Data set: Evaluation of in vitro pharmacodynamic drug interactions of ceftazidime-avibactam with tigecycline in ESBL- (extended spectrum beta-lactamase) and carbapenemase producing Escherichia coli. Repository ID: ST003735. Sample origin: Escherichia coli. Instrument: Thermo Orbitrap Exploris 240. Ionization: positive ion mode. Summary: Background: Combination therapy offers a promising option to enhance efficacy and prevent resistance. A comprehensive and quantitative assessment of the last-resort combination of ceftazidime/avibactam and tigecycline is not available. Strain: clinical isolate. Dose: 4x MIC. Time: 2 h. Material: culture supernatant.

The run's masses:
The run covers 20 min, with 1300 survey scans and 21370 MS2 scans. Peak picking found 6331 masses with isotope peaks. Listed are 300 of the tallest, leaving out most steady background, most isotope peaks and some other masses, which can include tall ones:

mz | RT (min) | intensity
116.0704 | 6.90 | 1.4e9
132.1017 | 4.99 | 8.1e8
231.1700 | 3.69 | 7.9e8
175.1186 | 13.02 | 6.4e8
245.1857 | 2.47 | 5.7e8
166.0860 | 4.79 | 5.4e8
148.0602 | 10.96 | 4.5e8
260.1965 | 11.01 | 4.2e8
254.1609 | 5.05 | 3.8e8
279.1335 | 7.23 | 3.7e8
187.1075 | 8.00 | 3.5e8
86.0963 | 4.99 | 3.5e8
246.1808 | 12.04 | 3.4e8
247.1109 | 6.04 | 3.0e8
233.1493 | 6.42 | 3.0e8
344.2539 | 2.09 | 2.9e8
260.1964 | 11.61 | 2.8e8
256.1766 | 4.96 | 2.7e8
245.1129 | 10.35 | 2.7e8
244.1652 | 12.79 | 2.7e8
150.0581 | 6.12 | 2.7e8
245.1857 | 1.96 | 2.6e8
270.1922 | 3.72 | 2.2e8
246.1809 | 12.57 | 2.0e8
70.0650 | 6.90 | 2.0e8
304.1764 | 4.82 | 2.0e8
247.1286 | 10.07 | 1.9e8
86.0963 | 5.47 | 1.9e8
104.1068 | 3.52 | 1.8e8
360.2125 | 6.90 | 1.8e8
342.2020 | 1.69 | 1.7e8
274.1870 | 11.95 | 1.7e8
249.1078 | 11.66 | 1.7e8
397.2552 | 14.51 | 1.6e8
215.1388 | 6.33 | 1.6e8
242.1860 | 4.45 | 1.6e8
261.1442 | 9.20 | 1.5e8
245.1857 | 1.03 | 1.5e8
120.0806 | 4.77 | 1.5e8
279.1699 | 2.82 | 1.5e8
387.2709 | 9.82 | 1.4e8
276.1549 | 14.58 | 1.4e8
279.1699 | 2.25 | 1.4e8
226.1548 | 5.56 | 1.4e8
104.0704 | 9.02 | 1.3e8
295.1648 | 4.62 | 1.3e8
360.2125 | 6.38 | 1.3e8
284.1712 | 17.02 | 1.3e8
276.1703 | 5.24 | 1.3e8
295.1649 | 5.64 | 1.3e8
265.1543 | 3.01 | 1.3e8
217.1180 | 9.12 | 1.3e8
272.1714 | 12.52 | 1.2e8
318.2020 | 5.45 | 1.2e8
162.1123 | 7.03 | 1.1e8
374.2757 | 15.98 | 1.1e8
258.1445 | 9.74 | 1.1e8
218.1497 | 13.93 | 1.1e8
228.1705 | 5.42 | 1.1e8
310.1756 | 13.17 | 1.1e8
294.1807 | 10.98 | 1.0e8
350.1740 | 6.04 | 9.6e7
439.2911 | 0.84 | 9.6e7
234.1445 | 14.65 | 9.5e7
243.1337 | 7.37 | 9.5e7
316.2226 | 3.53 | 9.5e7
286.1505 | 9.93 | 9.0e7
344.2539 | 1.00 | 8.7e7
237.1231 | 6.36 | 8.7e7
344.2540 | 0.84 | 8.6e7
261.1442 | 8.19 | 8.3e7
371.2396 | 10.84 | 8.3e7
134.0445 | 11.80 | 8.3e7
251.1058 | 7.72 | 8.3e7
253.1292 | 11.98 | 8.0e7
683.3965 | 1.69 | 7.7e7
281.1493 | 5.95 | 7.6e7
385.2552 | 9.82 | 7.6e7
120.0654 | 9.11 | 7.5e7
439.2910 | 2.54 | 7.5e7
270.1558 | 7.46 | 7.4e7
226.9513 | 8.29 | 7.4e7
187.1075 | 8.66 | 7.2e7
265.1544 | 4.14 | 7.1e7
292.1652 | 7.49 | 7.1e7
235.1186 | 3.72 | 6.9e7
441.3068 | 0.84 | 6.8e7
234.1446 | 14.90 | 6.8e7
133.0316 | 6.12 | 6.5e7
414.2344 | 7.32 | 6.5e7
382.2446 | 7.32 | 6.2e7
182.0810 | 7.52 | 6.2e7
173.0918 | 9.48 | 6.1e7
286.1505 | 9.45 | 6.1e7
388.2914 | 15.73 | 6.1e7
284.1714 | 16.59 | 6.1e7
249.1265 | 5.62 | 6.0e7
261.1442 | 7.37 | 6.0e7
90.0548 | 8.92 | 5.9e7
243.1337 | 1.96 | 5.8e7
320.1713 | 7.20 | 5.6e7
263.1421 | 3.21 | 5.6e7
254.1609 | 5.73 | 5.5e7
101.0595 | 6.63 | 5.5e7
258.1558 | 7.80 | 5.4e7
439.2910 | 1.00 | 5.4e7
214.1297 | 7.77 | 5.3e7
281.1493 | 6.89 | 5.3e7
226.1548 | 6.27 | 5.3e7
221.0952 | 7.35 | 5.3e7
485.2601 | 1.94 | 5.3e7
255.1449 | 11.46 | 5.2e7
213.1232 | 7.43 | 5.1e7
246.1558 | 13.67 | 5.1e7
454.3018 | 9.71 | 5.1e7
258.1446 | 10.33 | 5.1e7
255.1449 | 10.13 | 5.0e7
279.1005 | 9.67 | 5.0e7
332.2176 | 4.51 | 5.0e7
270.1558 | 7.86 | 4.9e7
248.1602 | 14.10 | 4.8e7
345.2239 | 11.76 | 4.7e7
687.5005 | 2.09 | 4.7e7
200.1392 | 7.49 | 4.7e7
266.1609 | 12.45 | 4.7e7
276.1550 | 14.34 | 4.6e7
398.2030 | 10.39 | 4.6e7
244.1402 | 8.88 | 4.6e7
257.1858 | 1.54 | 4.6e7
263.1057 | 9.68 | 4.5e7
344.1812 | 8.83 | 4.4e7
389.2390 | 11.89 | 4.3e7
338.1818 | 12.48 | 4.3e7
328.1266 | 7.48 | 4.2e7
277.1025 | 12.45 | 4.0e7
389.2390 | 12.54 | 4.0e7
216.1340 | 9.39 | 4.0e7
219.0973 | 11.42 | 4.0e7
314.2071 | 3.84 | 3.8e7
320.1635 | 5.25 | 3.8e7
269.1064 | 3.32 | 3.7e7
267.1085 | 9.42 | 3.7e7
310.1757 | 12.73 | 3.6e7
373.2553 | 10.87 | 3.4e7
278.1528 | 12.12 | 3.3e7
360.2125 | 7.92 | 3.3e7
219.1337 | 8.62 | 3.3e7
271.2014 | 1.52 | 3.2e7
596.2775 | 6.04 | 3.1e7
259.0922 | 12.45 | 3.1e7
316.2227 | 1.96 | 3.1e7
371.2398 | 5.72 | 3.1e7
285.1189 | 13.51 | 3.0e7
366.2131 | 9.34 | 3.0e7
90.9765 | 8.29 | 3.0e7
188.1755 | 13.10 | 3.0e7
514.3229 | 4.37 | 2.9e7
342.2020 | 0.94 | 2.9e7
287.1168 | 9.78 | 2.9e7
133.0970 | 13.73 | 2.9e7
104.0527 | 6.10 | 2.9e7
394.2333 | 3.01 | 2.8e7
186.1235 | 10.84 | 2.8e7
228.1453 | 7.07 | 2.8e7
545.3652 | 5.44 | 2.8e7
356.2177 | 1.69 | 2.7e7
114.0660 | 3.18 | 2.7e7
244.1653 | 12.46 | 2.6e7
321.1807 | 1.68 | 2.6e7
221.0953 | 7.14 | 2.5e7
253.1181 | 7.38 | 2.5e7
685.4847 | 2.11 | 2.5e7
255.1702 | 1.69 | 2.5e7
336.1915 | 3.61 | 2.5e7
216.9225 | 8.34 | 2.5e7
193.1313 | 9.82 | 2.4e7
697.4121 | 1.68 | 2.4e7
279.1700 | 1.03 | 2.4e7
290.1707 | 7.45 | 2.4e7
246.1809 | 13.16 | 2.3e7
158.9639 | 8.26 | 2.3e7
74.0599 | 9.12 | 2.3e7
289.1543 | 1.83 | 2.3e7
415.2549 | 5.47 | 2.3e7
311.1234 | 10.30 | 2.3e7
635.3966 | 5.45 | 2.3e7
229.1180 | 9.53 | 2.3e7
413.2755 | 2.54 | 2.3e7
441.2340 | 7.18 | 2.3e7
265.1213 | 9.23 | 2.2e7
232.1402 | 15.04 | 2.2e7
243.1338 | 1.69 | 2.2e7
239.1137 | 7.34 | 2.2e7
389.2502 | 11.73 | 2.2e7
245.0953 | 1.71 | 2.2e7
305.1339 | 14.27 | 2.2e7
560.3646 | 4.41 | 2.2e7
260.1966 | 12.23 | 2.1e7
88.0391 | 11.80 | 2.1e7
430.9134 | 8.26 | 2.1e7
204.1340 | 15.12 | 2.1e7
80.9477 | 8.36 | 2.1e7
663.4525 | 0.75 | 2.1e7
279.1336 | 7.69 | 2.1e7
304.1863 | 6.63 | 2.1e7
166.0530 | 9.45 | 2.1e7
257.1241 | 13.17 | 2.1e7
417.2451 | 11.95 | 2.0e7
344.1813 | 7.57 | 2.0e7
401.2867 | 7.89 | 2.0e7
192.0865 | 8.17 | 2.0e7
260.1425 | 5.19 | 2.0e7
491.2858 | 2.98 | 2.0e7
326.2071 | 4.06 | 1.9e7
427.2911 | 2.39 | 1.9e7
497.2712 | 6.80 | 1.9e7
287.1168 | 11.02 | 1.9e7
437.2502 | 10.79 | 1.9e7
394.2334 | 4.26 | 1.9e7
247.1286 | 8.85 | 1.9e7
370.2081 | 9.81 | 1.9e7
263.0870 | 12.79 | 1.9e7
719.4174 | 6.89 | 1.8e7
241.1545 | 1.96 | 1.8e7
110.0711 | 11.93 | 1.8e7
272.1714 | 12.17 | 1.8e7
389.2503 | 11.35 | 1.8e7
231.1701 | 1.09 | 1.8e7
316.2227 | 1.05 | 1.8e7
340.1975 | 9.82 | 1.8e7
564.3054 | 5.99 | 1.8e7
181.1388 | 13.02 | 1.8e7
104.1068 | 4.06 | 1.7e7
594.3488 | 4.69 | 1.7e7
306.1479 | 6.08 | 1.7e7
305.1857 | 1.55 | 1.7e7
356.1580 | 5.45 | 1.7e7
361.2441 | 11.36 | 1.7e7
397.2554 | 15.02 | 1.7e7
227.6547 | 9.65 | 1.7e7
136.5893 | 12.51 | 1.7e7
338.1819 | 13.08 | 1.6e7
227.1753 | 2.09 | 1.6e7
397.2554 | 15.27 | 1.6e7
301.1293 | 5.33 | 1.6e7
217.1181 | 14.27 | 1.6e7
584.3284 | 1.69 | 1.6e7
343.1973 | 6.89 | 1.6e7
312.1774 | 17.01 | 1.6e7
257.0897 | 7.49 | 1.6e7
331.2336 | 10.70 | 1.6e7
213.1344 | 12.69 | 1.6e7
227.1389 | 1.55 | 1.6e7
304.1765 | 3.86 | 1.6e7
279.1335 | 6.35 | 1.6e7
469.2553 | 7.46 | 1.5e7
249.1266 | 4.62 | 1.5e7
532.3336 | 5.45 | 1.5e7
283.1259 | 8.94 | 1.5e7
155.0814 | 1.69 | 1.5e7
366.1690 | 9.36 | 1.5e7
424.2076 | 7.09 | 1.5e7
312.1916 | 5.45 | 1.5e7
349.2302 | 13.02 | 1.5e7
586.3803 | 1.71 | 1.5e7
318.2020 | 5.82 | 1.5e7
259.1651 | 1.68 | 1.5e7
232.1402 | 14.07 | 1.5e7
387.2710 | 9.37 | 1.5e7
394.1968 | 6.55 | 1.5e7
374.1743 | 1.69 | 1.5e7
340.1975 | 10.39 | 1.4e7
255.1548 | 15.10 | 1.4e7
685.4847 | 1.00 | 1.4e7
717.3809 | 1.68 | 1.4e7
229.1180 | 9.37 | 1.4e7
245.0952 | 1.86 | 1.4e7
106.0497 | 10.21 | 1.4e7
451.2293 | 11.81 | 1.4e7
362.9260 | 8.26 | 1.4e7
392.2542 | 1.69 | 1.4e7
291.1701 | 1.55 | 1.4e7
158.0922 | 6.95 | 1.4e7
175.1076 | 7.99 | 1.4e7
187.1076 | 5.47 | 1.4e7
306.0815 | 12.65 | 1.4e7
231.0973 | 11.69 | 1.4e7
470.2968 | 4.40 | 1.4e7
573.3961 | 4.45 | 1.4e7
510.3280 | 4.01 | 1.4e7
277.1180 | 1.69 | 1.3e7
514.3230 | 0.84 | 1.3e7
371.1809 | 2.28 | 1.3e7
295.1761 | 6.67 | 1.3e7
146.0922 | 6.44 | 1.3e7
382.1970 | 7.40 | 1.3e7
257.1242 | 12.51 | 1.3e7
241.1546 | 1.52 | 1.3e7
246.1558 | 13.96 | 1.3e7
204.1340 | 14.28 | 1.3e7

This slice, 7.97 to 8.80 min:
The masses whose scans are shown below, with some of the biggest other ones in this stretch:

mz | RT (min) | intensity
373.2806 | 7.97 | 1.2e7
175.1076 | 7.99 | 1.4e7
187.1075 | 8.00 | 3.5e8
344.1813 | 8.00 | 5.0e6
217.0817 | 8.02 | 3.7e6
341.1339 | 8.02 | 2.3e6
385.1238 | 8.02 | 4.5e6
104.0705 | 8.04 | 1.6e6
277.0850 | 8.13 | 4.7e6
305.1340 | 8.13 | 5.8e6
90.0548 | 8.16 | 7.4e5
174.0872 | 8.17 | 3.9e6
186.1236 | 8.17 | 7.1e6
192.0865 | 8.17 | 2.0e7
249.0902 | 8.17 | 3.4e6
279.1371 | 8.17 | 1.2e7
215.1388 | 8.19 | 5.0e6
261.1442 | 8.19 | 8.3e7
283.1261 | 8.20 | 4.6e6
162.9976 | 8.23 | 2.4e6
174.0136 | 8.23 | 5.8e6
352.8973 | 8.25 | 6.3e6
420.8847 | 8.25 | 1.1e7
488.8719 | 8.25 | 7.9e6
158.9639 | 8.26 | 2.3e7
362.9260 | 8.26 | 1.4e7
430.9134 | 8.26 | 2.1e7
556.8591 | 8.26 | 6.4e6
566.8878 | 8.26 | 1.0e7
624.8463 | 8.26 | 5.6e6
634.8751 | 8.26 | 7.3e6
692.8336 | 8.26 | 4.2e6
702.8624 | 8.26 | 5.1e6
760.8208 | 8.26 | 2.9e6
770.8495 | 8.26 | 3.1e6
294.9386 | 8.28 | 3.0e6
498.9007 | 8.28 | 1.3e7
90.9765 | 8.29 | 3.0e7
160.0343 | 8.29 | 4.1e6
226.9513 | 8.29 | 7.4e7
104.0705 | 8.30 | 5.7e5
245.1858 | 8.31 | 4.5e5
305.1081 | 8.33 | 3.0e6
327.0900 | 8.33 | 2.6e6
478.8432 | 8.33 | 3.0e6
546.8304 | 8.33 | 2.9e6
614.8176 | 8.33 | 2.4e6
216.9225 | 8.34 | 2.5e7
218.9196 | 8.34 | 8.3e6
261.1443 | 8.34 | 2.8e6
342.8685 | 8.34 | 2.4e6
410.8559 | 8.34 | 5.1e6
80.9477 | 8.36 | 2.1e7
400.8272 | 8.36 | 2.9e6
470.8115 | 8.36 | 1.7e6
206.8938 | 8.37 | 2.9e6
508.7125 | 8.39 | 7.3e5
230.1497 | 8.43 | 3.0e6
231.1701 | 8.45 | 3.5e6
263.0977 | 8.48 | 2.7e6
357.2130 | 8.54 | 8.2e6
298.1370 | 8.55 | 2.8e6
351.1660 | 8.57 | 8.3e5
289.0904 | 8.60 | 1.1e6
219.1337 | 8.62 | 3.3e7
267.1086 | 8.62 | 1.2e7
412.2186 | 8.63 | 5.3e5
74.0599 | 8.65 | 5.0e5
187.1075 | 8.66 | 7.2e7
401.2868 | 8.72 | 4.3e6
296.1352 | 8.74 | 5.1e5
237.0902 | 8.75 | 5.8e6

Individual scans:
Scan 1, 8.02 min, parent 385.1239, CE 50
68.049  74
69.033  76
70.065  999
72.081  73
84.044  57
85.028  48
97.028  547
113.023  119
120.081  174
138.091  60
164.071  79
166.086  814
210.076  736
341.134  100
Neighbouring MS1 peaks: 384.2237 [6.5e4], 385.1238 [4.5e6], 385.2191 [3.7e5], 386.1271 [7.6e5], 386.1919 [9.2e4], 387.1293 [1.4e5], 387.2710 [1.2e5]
Formula only (level 4): C16H20N2O9, [M+H]+.
Peaks:
  68.049: C4H6N+
  69.033: C4H5O+
  70.065: C4H8N+
  72.081: C4H10N+
  84.044: C4H6NO+
  85.028: C4H5O2+
  97.028: C5H5O2+
  113.023: C5H5O3+
  120.081: C8H10N+
  138.091: C8H12NO+
  164.071: C9H10NO2+
  166.086: C9H12NO2+
  210.076: C10H12NO4+
  341.134: C15H21N2O7+

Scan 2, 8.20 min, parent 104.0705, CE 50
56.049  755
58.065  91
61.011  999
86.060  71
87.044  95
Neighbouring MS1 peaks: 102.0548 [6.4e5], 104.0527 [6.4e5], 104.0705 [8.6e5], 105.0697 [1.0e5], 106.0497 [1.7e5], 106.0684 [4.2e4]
Likely formula C4H9NO2 ([M+H]+, ion C4H10NO2+). Some main peaks are unassigned, so the spectrum may be mixed.

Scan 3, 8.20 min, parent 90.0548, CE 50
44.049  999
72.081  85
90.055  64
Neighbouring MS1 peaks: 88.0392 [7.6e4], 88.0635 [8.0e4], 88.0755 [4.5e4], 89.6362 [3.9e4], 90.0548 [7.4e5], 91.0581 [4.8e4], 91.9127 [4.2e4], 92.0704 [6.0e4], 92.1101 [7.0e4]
[M+H]+ of C3H7NO2; best candidate, uncertain: Alanine, CC(N)C(=O)O. Confidence 0.51. Likely class: Carboxylic acids and derivatives.
Structure candidates for C3H7NO2 [M+H]+, most likely first:
  Alanine, CC(N)C(=O)O, p=0.51
  Sarcosine, CNCC(=O)O, p=0.13
  something else, p=0.36
Peaks:
  44.049: C2H6N+
  90.055: C3H8NO2+ (precursor)

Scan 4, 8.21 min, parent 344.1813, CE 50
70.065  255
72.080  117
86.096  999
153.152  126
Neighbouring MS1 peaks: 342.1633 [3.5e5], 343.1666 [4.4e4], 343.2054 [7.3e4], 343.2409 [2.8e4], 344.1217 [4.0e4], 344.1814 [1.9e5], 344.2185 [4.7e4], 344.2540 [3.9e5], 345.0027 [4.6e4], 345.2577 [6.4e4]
[M+H]+ of C15H25N3O6; a weak lead is Pro-Val-Glu, CC(C)C(NC(=O)C1CCCN1)C(=O)NC(CCC(=O)O)C(=O)O or something close to it. A better scan would help confirm this. Confidence 0.69. The spectrum may be mixed.
Peaks:
  70.065: C4H8N+
  72.080: C4H10N+
  86.096: C5H12N+

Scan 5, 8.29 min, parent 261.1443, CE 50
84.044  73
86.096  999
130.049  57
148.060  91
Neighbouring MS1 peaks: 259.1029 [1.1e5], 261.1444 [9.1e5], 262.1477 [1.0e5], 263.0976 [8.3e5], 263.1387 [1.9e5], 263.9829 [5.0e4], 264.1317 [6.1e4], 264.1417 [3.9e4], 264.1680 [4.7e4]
Likely Leu-Glu, CC(C)CC(N)C(=O)NC(CCC(=O)O)C(=O)O or a close isomer (C11H20N2O5, [M+H]+). Confidence 0.88. Likely class: Carboxylic acids and derivatives.
Peaks:
  84.044: C4H6NO+
  86.096: C5H12N+
  130.049: C5H8NO3+
  148.060: C5H10NO4+

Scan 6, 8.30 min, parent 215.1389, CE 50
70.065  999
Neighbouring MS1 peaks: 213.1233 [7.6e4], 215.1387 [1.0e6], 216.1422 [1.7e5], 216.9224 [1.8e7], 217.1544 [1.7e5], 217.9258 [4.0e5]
Ion formula C10H19N2O3+; adduct and structure open. A better scan would help confirm this. Confidence 0.95.
Peaks:
  70.065: C4H8N+

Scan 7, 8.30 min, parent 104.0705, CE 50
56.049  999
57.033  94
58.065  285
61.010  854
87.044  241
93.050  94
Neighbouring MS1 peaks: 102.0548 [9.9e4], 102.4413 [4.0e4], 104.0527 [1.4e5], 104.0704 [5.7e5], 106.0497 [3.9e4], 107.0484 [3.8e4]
Likely formula C4H9NO2 ([M+H]+, ion C4H10NO2+). Confidence 0.86.
Structure candidates for C4H9NO2 [M+H]+, most likely first:
  (3-aminooxetan-3-yl)methanol, NC1(CO)COC1, p=0.11
  something else, p=0.89
Peaks:
  56.049: C3H6N+
  57.033: C3H5O+
  58.065: C3H8N+
  87.044: C4H7O2+

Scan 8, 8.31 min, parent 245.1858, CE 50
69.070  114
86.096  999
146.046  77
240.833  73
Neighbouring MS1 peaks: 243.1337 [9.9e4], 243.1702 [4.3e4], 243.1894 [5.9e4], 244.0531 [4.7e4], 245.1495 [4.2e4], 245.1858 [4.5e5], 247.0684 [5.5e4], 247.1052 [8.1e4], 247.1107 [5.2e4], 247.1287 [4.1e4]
[M+H]+ of C12H24N2O3; a weak lead is Leucylleucine, CC(C)CC(N)C(=O)NC(CC(C)C)C(=O)O or something close to it. Confidence 0.50. Likely class: Carboxylic acids and derivatives.
Structure candidates for C12H24N2O3 [M+H]+, most likely first:
  Leucylleucine, CC(C)CC(N)C(=O)NC(CC(C)C)C(=O)O, p=0.34
  H-Leu-Ile-OH, CCC(C)C(NC(=O)C(N)CC(C)C)C(=O)O, p=0.08
  Isoleucylisoleucine, CCC(C)C(N)C(=O)NC(C(=O)O)C(C)CC, p=0.05
  H-Ile-Leu-OH, CCC(C)C(N)C(=O)NC(CC(C)C)C(=O)O, p=0.03
  something else, p=0.50
Peaks:
  69.070: C5H9+
  86.096: C5H12N+

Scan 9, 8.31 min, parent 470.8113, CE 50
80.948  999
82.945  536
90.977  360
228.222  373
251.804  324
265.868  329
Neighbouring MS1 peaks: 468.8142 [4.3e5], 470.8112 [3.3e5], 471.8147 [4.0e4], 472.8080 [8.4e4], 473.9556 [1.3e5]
Likely inorganic or metal-containing ion. Confidence 0.80.

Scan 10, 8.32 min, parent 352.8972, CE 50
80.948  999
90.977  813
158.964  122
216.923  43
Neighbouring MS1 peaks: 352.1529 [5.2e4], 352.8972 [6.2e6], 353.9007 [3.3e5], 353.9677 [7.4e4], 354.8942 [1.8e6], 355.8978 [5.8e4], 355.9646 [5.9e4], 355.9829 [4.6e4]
Likely inorganic or metal-containing ion. Confidence 0.80.

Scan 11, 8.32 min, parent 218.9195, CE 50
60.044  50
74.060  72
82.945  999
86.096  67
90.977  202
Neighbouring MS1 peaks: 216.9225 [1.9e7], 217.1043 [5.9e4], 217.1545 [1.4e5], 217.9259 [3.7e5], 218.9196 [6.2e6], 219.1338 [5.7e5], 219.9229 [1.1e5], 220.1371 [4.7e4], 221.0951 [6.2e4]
No annotation.

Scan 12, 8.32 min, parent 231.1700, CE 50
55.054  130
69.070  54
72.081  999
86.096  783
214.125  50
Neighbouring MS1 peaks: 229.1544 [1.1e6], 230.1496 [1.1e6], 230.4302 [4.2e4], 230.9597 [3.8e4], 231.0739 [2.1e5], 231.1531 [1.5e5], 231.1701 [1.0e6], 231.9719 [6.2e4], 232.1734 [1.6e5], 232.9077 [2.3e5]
[M+H]+ of C11H22N2O3; a weak lead is ValylIsoleucine, CCC(C)C(NC(=O)C(N)C(C)C)C(=O)O or something close to it. Confidence 0.55. Likely class: Carboxylic acids and derivatives.
Peaks:
  55.054: C4H7+
  69.070: C5H9+
  72.081: C4H10N+
  86.096: C5H12N+

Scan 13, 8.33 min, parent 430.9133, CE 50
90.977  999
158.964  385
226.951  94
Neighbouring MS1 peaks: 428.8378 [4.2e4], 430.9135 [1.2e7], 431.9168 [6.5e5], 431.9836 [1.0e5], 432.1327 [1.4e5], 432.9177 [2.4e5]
Likely salt cluster ion. Confidence 0.84.

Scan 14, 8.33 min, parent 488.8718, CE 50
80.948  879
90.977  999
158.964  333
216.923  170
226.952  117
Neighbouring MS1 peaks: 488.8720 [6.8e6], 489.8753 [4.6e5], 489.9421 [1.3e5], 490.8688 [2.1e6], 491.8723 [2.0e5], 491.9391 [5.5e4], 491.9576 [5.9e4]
Likely inorganic or metal-containing ion. Confidence 0.80.

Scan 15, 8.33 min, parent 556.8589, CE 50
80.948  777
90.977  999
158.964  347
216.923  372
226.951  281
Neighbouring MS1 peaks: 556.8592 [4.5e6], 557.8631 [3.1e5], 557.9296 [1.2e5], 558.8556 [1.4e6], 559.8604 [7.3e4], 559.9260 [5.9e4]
Likely inorganic or metal-containing ion. Confidence 0.80.

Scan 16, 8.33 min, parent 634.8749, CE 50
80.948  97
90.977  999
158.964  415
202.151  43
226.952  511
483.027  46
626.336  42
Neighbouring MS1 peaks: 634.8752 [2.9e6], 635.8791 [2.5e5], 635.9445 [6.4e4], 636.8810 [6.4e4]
Likely salt cluster ion. Confidence 0.80.

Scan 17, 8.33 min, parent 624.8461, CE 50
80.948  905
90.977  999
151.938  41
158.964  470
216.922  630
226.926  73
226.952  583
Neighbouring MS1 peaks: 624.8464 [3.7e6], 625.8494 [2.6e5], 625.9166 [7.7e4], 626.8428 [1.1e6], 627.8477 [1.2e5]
Likely inorganic or metal-containing ion. Confidence 0.80.

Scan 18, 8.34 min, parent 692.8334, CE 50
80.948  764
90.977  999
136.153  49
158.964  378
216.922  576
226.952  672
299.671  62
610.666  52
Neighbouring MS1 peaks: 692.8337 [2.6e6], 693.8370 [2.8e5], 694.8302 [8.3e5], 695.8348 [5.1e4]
Likely inorganic or metal-containing ion. Confidence 0.80.

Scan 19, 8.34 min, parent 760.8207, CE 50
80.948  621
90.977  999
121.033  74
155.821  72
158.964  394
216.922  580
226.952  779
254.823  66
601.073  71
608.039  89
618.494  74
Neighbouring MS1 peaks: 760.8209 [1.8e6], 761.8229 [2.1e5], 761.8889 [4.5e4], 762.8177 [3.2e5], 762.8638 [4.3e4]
Probably not a sample metabolite as such: salt cluster ion, C10H10O20ClNa12+. Confidence 0.89.

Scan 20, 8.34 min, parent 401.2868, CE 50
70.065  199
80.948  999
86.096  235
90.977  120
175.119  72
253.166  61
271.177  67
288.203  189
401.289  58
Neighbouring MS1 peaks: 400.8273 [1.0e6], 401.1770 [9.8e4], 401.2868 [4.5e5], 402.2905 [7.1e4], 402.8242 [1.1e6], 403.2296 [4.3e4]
Ion formula C18H37N6O4+; adduct and structure open. Some main peaks are unassigned, so the spectrum may be mixed. The spectrum may be mixed.

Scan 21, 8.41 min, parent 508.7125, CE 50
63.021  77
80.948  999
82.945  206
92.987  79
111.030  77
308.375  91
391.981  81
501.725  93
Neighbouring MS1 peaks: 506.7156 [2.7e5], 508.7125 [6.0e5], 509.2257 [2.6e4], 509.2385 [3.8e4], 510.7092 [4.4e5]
Likely inorganic or metal-containing ion. Confidence 0.65.

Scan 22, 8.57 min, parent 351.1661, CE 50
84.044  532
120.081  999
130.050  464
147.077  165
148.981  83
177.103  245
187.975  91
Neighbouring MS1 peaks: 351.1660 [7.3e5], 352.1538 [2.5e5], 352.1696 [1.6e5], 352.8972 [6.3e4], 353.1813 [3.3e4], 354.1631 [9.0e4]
Likely formula C16H22N4O5 ([M+H]+, ion C16H23N4O5+). Confidence 1.00.
Structure candidates for C16H22N4O5 [M+H]+, most likely first:
  Gly-Phe-Gln, NCC(=O)NC(Cc1ccccc1)C(=O)NC(CCC(N)=O)C(=O)O, p=0.15
  Phe-Gly-Gln, NC(=O)CCC(NC(=O)CNC(=O)C(N)Cc1ccccc1)C(=O)O, p=0.06
  something else, p=0.79
Peaks:
  84.044: C4H6NO+
  120.081: C8H10N+
  130.050: C5H8NO3+
  147.077: C5H11N2O3+
  177.103: C10H13N2O+

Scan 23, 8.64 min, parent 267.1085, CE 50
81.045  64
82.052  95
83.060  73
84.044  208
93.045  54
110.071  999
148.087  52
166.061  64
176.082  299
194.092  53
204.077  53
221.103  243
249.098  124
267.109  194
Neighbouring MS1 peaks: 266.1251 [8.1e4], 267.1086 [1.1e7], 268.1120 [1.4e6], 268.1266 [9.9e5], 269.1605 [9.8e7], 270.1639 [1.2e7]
[M+H]+ of C11H14N4O4; a weak lead is O=C1CCC(C(=O)NC(Cc2cnc[nH]2)C(=O)O)N1 or something close to it. Confidence 0.52. Likely class: Carboxylic acids and derivatives.
Structure candidates for C11H14N4O4 [M+H]+, most likely first:
  O=C1CCC(C(=O)NC(Cc2cnc[nH]2)C(=O)O)N1, p=0.36
  something else, p=0.64
Peaks:
  81.045: C4H5N2+
  83.060: C4H7N2+
  84.044: C4H6NO+
  93.045: C5H5N2+
  110.071: C5H8N3+
  148.087: C8H10N3+
  166.061: C7H8N3O2+
  176.082: C9H10N3O+
  194.092: C9H12N3O2+
  204.077: C10H10N3O2+
  221.103: C10H13N4O2+
  249.098: C11H13N4O3+
  267.109: C11H15N4O4+ (precursor)

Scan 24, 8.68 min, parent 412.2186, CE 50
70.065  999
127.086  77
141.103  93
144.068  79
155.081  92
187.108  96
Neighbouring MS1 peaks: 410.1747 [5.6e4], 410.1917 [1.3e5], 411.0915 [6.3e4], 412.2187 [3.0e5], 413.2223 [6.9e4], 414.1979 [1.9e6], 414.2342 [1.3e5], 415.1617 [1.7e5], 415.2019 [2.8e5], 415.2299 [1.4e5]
Likely formula C18H29N5O6 ([M+H]+, ion C18H30N5O6+). Confidence 0.99. Likely class: Polypeptides.
Structure candidates for C18H29N5O6 [M+H]+, most likely first:
  CC(NC(=O)C1CCCN1C(=O)CNC(=O)C(C)NC(=O)C1CCCN1)C(=O)O (in silico), p=0.13
  CC(N)C(=O)N1CCCC1C(=O)NCC(=O)N1CCCC1C(=O)NC(C)C(=O)O (in silico), p=0.03
  something else, p=0.84
Peaks:
  70.065: C4H8N+
  127.086: C6H11N2O+
  141.103: C7H13N2O+
  155.081: C7H11N2O2+
  187.108: C8H15N2O3+

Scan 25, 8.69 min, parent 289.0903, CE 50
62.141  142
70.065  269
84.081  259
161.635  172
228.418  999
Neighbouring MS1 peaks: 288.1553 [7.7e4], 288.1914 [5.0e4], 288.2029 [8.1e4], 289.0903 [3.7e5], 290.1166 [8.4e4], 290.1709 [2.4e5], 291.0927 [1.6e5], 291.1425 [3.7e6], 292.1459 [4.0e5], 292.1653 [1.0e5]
Elutes with scan 23, and together they fit one molecule, C11H14N4O4, as [M+H]+ there and [M+Na]+ here. That would make the ion C11H14N4NaO4+.

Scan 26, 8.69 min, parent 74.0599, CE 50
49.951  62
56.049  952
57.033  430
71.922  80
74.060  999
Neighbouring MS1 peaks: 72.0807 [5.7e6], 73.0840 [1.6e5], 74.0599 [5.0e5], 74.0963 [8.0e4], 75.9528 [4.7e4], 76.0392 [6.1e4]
Ion formula C3H8NO+; adduct and structure open. Possibly formed in the source. Confidence 1.00.
Peaks:
  56.049: C3H6N+
  57.033: C3H5O+
  74.060: C3H8NO+ (precursor)

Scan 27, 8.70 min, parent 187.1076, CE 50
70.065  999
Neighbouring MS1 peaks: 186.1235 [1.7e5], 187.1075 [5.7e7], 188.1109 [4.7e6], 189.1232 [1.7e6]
Likely formula C8H14N2O3 ([M+H]+, ion C8H15N2O3+). Confidence 0.76. Likely class: Carboxylic acids and derivatives. A better scan would help confirm this.
Structure candidates for C8H14N2O3 [M+H]+, most likely first:
  Alanyl-proline, CC(N)C(=O)N1CCCC1C(=O)O, p=0.31
  Methyl prolylglycinate, COC(=O)CNC(=O)C1CCCN1, p=0.03
  something else, p=0.66
Peaks:
  70.065: C4H8N+

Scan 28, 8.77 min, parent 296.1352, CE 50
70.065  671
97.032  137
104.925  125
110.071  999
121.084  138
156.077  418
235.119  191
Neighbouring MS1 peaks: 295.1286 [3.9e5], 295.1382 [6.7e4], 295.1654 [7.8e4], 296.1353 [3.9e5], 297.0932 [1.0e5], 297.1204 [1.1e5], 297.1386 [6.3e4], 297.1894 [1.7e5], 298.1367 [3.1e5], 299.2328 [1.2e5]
Likely formula C12H17N5O4 ([M+H]+, ion C12H18N5O4+). Confidence 0.97. Likely class: Carboxylic acids and derivatives.
Structure candidates for C12H17N5O4 [M+H]+, most likely first:
  NC(=O)N1CCCC1C(=O)NC(Cc1cnc[nH]1)C(=O)O (in silico), p=0.14
  something else, p=0.86
Peaks:
  70.065: C4H8N+
  110.071: C5H8N3+
  156.077: C6H10N3O2+
  235.119: C11H15N4O2+

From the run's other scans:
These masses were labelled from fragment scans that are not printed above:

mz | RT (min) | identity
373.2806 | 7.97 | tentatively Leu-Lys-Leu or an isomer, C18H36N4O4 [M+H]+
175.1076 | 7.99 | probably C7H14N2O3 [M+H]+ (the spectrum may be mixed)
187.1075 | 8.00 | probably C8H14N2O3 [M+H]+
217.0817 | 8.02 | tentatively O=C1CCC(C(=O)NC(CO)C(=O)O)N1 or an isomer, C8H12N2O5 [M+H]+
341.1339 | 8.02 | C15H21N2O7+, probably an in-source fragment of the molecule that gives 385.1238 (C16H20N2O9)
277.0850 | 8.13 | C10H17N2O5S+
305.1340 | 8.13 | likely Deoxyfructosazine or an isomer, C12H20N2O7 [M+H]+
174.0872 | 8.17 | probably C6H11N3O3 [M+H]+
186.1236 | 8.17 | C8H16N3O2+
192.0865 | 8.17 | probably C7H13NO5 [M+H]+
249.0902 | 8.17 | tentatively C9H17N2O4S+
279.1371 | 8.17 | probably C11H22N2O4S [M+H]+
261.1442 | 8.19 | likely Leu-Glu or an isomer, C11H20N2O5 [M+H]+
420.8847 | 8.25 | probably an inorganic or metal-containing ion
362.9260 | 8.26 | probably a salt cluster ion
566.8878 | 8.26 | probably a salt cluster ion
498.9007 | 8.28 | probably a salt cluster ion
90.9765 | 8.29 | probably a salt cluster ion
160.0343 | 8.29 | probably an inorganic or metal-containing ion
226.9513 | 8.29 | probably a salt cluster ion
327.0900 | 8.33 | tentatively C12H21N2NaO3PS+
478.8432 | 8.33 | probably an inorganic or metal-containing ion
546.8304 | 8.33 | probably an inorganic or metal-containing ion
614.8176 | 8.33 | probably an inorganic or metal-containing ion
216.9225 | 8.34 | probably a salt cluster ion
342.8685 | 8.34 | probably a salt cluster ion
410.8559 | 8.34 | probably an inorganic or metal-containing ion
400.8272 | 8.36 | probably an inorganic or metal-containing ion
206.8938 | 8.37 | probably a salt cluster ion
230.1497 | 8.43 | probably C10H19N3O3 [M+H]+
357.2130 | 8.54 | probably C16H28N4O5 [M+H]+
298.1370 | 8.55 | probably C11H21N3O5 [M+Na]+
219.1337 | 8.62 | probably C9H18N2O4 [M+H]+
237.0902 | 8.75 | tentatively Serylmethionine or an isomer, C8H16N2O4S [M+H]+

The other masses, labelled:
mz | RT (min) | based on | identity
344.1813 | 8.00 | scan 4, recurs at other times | tentatively Pro-Val-Glu or an isomer, C15H25N3O6 [M+H]+ (the spectrum may be mixed) (perhaps background, or a peak's tail)
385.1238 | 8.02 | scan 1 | probably C16H20N2O9 [M+H]+
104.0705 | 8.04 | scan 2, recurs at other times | probably C4H9NO2 [M+H]+ (the spectrum may be mixed) (perhaps background, or a peak's tail)
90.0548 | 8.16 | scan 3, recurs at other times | tentatively Alanine, C3H7NO2 [M+H]+ (perhaps background, or a peak's tail)
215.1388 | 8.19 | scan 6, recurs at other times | probably C10H19N2O3+ (perhaps background, or a peak's tail)
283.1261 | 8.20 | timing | probably [M+Na]+ of the molecule that gives 261.1442 (likely Leu-Glu or an isomer)
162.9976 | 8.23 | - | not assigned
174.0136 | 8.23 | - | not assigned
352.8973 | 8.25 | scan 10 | probably an inorganic or metal-containing ion
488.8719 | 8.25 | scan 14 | probably an inorganic or metal-containing ion
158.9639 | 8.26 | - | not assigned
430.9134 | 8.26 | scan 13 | probably a salt cluster ion
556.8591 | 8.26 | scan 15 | probably an inorganic or metal-containing ion
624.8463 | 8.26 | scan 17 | probably an inorganic or metal-containing ion
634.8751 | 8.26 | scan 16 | probably a salt cluster ion
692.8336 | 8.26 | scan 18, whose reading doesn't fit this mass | not assigned
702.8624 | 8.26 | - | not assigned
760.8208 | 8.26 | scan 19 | probably a salt cluster ion
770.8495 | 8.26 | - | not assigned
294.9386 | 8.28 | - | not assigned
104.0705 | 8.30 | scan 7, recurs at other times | probably C4H9NO2 [M+H]+ (perhaps background, or a peak's tail)
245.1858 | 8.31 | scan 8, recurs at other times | tentatively Leucylleucine or an isomer, C12H24N2O3 [M+H]+ (perhaps background, or a peak's tail)
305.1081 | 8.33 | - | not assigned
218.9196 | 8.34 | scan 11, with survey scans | probably an isotope peak of 216.9225
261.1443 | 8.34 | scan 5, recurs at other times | likely Leu-Glu or an isomer, C11H20N2O5 [M+H]+ (perhaps background, or a peak's tail)
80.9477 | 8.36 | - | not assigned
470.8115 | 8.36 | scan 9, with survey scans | probably an isotope peak of 468.8145
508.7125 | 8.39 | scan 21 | probably an inorganic or metal-containing ion
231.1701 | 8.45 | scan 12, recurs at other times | tentatively ValylIsoleucine or an isomer, C11H22N2O3 [M+H]+ (perhaps background, or a peak's tail)
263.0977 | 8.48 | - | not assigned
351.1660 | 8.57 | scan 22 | probably C16H22N4O5 [M+H]+
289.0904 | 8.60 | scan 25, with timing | probably [M+Na]+ of the molecule that gives 267.1086 (tentatively O=C1CCC(C(=O)NC(Cc2cnc[nH]2)C(=O)O)N1 or an isomer)
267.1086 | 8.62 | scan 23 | tentatively O=C1CCC(C(=O)NC(Cc2cnc[nH]2)C(=O)O)N1 or an isomer, C11H14N4O4 [M+H]+
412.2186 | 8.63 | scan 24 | probably C18H29N5O6 [M+H]+
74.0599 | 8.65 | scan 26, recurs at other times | C3H8NO+ (perhaps background, or a peak's tail)
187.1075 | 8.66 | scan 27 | probably C8H14N2O3 [M+H]+
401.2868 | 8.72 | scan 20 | probably C18H37N6O4+ (the spectrum may be mixed)
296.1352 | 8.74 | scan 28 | probably C12H17N5O4 [M+H]+

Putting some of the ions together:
- At 8.02 min, 2 masses probably come from one molecule, C16H20N2O9: 385.1238 [M+H]+ and 341.1339 fragment.
- At 8.19 min, 2 masses probably come from one molecule, likely Leu-Glu or an isomer (C11H20N2O5): 261.1442 [M+H]+ and 283.1261 [M+Na]+.
- At 8.62 min, 2 masses probably come from one molecule, tentatively O=C1CCC(C(=O)NC(Cc2cnc[nH]2)C(=O)O)N1 or an isomer (C11H14N4O4): 267.1086 [M+H]+ and 289.0904 [M+Na]+.